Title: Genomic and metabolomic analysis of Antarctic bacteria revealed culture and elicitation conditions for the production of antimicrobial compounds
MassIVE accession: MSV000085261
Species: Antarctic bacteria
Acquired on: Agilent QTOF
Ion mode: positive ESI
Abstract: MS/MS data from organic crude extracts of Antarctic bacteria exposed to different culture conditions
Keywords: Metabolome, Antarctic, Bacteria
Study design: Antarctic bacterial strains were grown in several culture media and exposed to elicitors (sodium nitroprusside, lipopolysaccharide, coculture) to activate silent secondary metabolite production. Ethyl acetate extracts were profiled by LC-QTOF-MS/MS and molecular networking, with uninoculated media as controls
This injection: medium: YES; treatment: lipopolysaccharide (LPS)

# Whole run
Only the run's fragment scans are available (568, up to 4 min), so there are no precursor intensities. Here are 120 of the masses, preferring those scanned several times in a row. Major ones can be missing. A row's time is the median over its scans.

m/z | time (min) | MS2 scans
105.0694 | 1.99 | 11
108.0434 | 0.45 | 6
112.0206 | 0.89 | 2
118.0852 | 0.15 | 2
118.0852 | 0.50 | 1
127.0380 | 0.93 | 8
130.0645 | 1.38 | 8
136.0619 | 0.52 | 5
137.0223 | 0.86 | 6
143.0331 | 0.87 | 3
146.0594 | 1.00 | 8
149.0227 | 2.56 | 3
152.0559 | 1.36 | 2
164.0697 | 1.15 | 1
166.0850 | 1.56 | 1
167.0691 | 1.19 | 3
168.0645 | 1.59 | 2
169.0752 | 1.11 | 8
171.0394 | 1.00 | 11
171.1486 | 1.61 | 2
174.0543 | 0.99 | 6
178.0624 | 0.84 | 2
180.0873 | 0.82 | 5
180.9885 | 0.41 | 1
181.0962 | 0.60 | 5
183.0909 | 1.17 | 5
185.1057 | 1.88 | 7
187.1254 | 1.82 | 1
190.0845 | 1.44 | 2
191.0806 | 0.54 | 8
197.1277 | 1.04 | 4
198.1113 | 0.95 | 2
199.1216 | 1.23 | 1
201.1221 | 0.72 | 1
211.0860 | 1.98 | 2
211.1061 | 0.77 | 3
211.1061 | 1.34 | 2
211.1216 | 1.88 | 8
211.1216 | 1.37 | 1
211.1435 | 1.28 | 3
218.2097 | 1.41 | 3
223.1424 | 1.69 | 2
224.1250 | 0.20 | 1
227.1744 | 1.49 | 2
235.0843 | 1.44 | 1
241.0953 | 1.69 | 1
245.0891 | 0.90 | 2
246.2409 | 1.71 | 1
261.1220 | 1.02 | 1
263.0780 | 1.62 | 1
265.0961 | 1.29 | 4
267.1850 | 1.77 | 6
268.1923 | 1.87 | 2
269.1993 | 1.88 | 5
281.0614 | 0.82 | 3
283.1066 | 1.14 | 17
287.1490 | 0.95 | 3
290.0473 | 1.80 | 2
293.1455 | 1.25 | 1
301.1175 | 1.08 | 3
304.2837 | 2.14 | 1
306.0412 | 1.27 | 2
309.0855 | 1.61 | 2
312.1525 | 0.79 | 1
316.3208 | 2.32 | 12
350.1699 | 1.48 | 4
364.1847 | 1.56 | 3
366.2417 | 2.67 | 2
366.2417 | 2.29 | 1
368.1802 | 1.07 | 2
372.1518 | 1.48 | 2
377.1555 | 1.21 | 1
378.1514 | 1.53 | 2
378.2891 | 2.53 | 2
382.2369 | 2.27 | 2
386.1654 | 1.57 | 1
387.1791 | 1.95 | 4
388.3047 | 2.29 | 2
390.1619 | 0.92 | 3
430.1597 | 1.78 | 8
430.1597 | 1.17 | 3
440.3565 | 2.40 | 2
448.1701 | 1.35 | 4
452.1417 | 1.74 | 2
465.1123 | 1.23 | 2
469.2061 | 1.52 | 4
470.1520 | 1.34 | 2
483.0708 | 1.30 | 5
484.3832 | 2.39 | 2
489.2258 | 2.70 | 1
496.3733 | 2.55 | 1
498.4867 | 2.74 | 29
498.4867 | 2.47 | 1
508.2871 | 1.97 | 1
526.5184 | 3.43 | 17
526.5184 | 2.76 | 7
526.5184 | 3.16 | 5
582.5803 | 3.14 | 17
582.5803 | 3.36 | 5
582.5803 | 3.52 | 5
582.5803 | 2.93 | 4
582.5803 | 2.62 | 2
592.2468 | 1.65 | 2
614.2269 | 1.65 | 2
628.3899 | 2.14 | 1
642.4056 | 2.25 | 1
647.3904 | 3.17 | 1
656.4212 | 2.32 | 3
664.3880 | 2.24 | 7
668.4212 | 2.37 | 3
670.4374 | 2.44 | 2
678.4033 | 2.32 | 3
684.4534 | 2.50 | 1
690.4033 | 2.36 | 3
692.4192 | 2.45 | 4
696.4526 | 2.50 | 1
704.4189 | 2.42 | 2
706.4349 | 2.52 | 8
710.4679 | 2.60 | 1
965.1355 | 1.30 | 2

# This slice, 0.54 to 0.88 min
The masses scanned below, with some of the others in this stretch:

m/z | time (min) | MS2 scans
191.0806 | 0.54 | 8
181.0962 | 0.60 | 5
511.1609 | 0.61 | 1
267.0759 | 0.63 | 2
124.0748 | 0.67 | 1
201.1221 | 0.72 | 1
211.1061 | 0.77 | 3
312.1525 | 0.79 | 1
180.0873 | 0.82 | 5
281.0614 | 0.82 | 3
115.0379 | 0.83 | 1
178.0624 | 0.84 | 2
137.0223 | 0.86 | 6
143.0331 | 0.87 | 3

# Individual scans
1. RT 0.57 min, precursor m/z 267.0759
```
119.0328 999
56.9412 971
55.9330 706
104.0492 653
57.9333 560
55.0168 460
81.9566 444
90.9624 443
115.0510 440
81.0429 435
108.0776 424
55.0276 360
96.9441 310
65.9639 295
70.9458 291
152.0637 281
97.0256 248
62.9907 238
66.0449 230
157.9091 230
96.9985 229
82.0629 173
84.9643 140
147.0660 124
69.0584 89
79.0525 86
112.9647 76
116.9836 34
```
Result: Tentative composition C15H11N2O3+. This scan alone may not settle the call. Some main peaks are unassigned, so the spectrum may be mixed.

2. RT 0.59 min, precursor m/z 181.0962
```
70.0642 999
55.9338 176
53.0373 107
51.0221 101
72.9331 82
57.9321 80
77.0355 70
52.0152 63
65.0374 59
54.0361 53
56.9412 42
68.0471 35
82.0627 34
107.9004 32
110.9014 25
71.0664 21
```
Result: Ion formula C9H13N2O2+; adduct and structure open. This scan alone may not settle the call.
Peak assignments:
51.0221: C4H3+ (C5H10N2O2 lost)
53.0373: C4H5+ (C5H8N2O2 lost)
65.0374: C5H5+ (C4H8N2O2 lost)
70.0642: C4H8N+ (C5H5NO2 lost)

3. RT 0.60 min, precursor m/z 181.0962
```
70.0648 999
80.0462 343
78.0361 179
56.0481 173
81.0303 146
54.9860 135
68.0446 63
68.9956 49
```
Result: Ion formula C9H13N2O2+; adduct and structure open. This scan alone may not settle the call.
Peak assignments:
56.0481: C3H6N+ (C6H7NO2 lost)
68.9956: C3HO2+ (C6H12N2 lost)
70.0648: C4H8N+ (C5H5NO2 lost)

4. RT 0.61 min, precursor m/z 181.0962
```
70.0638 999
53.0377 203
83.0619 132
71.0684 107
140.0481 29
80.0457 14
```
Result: Ion formula C9H13N2O2+; adduct and structure open.
Peak assignments:
53.0377: C4H5+ (C5H8N2O2 lost)
70.0638: C4H8N+ (C5H5NO2 lost)

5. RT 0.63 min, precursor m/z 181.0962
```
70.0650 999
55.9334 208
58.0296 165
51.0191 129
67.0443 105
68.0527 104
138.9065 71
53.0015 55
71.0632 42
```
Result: Ion formula C9H13N2O2+; adduct and structure open. This scan alone may not settle the call.
Peak assignments:
53.0015: C3HO+ (C6H12N2O lost)
58.0296: C2H4NO+ (C7H9NO lost)
70.0650: C4H8N+ (C5H5NO2 lost)

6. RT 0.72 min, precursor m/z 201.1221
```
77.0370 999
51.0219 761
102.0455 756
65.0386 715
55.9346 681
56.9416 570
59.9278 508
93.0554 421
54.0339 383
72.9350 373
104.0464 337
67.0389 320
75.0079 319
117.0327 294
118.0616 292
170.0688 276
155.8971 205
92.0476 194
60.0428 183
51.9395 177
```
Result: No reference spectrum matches. Candidate ion formulas, none certain: C9H17N2O3+ 0.27. Small ions: 75.0079 C2H3O3+, 65.0386 C5H5+, 60.0428 C2H6NO+, 54.0339 C3H4N+.

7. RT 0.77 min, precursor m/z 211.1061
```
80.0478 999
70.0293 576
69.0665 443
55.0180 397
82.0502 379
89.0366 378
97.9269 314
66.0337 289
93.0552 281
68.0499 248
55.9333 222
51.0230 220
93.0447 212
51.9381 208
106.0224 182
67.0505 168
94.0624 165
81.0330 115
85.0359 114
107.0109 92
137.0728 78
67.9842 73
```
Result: Tentative composition C10H15N2O3+. This scan alone may not settle the call.
Peak assignments:
51.0230: C4H3+ (C6H12N2O3 lost)
55.0180: C3H3O+ (C7H12N2O2 lost)
66.0337: C4H4N+ (C6H11NO3 lost)
68.0499: C4H6N+ (C6H9NO3 lost)
70.0293: C3H4NO+ (C7H11NO2 lost)
80.0478: C5H6N+ (C5H9NO3 lost)
81.0330: C5H5O+ (C5H10N2O2 lost)
89.0366: C7H5+ (C3H10N2O3 lost)
93.0447: C5H5N2+ (C5H10O3 lost)
93.0552: C3H9O3+ (C7H6N2 lost)

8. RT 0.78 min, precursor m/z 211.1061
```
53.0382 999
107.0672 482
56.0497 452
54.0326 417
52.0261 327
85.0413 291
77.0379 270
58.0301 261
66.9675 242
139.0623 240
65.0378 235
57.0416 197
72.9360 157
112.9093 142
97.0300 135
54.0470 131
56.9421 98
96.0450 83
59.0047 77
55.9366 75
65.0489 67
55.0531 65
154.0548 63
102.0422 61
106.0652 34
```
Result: Tentative composition C10H15N2O3+.
Peak assignments:
53.0382: C4H5+ (C6H10N2O3 lost)
54.0326: C3H4N+ (C7H11NO3 lost)
56.0497: C3H6N+ (C7H9NO3 lost)
58.0301: C2H4NO+ (C8H11NO2 lost)
65.0378: C5H5+ (C5H10N2O3 lost)
77.0379: C6H5+ (C4H10N2O3 lost)
96.0450: C5H6NO+ (C5H9NO2 lost)
Candidates for C10H14N2O3 [M+H]+, with the chance of each:
Aprobarbital, C=CCC1(C(C)C)C(=O)NC(=O)NC1=O, p=10%
other, p=90%

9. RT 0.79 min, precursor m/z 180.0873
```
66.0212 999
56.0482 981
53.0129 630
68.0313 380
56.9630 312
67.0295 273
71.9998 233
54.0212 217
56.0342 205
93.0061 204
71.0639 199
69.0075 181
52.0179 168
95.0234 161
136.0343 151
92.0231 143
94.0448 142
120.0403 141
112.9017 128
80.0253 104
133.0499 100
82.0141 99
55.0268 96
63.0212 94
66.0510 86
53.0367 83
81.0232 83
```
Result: Tentative composition C7H10N5O+.
Peak assignments:
52.0179: C3H2N+ (C4H8N4O lost)
53.0129: C2HN2+ (C5H9N3O lost)
56.0482: C3H6N+ (C4H4N4O lost)
67.0295: C3H3N2+ (C4H7N3O lost)
69.0075: C2HN2O+ (C5H9N3 lost)
92.0231: C4H2N3+ (C3H8N2O lost)
95.0234: C4H3N2O+ (C3H7N3 lost)
133.0499: C6H5N4+ (CH5NO lost)

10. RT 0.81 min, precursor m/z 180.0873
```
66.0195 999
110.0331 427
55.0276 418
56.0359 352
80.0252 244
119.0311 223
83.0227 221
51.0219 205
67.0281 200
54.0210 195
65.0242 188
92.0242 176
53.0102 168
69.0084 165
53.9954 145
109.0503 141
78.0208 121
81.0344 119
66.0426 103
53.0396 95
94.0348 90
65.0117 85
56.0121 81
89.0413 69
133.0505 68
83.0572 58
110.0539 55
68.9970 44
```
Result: Tentative composition C7H10N5O+.
Peak assignments:
51.0219: C4H3+ (C3H7N5O lost)
53.0396: C4H5+ (C3H5N5O lost)
55.0276: C2H3N2+ (C5H7N3O lost)
56.0121: C2H2NO+ (C5H8N4 lost)
65.0117: C3HN2+ (C4H9N3O lost)
67.0281: C3H3N2+ (C4H7N3O lost)
69.0084: C2HN2O+ (C5H9N3 lost)
83.0227: C3H3N2O+ (C4H7N3 lost)
92.0242: C4H2N3+ (C3H8N2O lost)
109.0503: C4H5N4+ (C3H5NO lost)
110.0331: C4H4N3O+ (C3H6N2 lost)
133.0505: C6H5N4+ (CH5NO lost)
Candidates for C7H9N5O [M+H]+, with the chance of each:
CN(C)c1nc2nc[nH]c2c(=O)[nH]1, p=18%
other, p=82%

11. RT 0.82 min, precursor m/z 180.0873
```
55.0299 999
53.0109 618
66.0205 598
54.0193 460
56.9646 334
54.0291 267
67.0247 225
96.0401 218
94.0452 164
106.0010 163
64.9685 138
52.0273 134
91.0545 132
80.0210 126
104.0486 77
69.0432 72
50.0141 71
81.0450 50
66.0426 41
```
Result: Ion C7H10N5O+, likely [M+H]+ of C7H9N5O; structure open. Some main peaks are unassigned, so the spectrum may be mixed.

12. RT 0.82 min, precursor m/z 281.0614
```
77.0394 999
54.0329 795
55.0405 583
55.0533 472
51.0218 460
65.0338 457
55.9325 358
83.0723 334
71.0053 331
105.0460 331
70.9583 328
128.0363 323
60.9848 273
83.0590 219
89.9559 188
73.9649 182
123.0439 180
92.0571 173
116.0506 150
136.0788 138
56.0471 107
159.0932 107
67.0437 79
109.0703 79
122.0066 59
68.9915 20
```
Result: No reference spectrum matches. Candidate ion formulas, none certain: C9H17N2O4S2+ 0.09. Small ions: 55.0533 C4H7+, 54.0329 C3H4N+.

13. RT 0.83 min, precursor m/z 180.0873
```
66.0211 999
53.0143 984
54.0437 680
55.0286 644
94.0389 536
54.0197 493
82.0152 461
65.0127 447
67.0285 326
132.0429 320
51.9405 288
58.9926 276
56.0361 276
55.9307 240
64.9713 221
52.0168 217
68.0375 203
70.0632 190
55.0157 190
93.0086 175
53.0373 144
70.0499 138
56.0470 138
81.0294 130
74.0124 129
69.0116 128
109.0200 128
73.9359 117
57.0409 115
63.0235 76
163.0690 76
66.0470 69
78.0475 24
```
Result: Ion C7H10N5O+, likely [M+H]+ of C7H9N5O; structure open.
Peak assignments:
52.0168: C3H2N+ (C4H8N4O lost)
53.0143: C2HN2+ (C5H9N3O lost)
53.0373: C4H5+ (C3H5N5O lost)
55.0286: C2H3N2+ (C5H7N3O lost)
65.0127: C3HN2+ (C4H9N3O lost)
67.0285: C3H3N2+ (C4H7N3O lost)
93.0086: C4HN2O+ (C3H9N3 lost)
94.0389: C4H4N3+ (C3H6N2O lost)
Candidates for C7H9N5O [M+H]+, with the chance of each:
CN(C)c1nc2nc[nH]c2c(=O)[nH]1, p=14%
other, p=86%

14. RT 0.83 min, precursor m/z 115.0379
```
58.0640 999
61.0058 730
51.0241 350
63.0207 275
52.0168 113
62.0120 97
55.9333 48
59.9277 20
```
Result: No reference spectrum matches. Formula: undetermined. Mass differences fit 3 H2O to 61.0058. Small ions: 52.0168 C3H2N+.

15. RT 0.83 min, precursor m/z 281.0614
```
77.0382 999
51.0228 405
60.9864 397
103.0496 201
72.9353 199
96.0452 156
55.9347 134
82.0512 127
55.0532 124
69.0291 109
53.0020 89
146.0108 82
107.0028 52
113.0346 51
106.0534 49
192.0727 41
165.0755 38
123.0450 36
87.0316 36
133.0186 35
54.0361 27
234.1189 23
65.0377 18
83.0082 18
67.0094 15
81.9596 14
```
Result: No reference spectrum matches. Candidate ion formulas, none certain: C9H17N2O4S2+ 0.13. Small ions: 55.0532 C4H7+, 51.0228 C4H3+.

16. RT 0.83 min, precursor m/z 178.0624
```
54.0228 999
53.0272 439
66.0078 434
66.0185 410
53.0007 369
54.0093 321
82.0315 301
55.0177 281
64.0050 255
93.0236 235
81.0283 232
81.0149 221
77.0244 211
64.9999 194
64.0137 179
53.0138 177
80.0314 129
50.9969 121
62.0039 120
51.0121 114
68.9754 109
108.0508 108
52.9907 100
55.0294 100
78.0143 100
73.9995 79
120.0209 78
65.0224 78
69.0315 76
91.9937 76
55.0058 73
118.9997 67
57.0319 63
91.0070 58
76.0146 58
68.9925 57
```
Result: Tentative composition C8H8N3O2+. This scan alone may not settle the call. Some main peaks are unassigned, so the spectrum may be mixed.

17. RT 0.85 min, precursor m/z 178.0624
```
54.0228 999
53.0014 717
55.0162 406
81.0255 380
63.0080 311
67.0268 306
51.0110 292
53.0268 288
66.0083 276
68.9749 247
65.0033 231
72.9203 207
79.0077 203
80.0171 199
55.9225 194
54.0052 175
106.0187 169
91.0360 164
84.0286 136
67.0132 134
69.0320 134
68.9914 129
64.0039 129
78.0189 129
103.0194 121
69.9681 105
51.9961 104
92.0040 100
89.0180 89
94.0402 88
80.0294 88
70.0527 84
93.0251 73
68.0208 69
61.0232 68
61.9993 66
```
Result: Tentative composition C8H8N3O2+. This scan alone may not settle the call. Some main peaks are unassigned, so the spectrum may be mixed.

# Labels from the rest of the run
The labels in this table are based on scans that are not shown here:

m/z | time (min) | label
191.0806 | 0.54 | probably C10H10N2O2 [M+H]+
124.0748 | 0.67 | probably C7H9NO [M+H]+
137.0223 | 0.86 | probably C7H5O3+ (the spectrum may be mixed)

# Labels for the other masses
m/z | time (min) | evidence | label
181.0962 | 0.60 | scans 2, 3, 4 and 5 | probably C9H13N2O2+
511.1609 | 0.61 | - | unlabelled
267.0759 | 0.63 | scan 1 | tentatively C15H11N2O3+ (the spectrum may be mixed)
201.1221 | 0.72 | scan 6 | unlabelled
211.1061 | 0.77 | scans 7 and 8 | tentatively C10H15N2O3+
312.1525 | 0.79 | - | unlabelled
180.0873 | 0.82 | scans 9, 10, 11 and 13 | probably C7H9N5O [M+H]+ (the spectrum may be mixed)
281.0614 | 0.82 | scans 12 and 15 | unlabelled
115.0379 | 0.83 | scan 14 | unlabelled
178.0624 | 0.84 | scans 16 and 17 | tentatively C8H8N3O2+ (the spectrum may be mixed)
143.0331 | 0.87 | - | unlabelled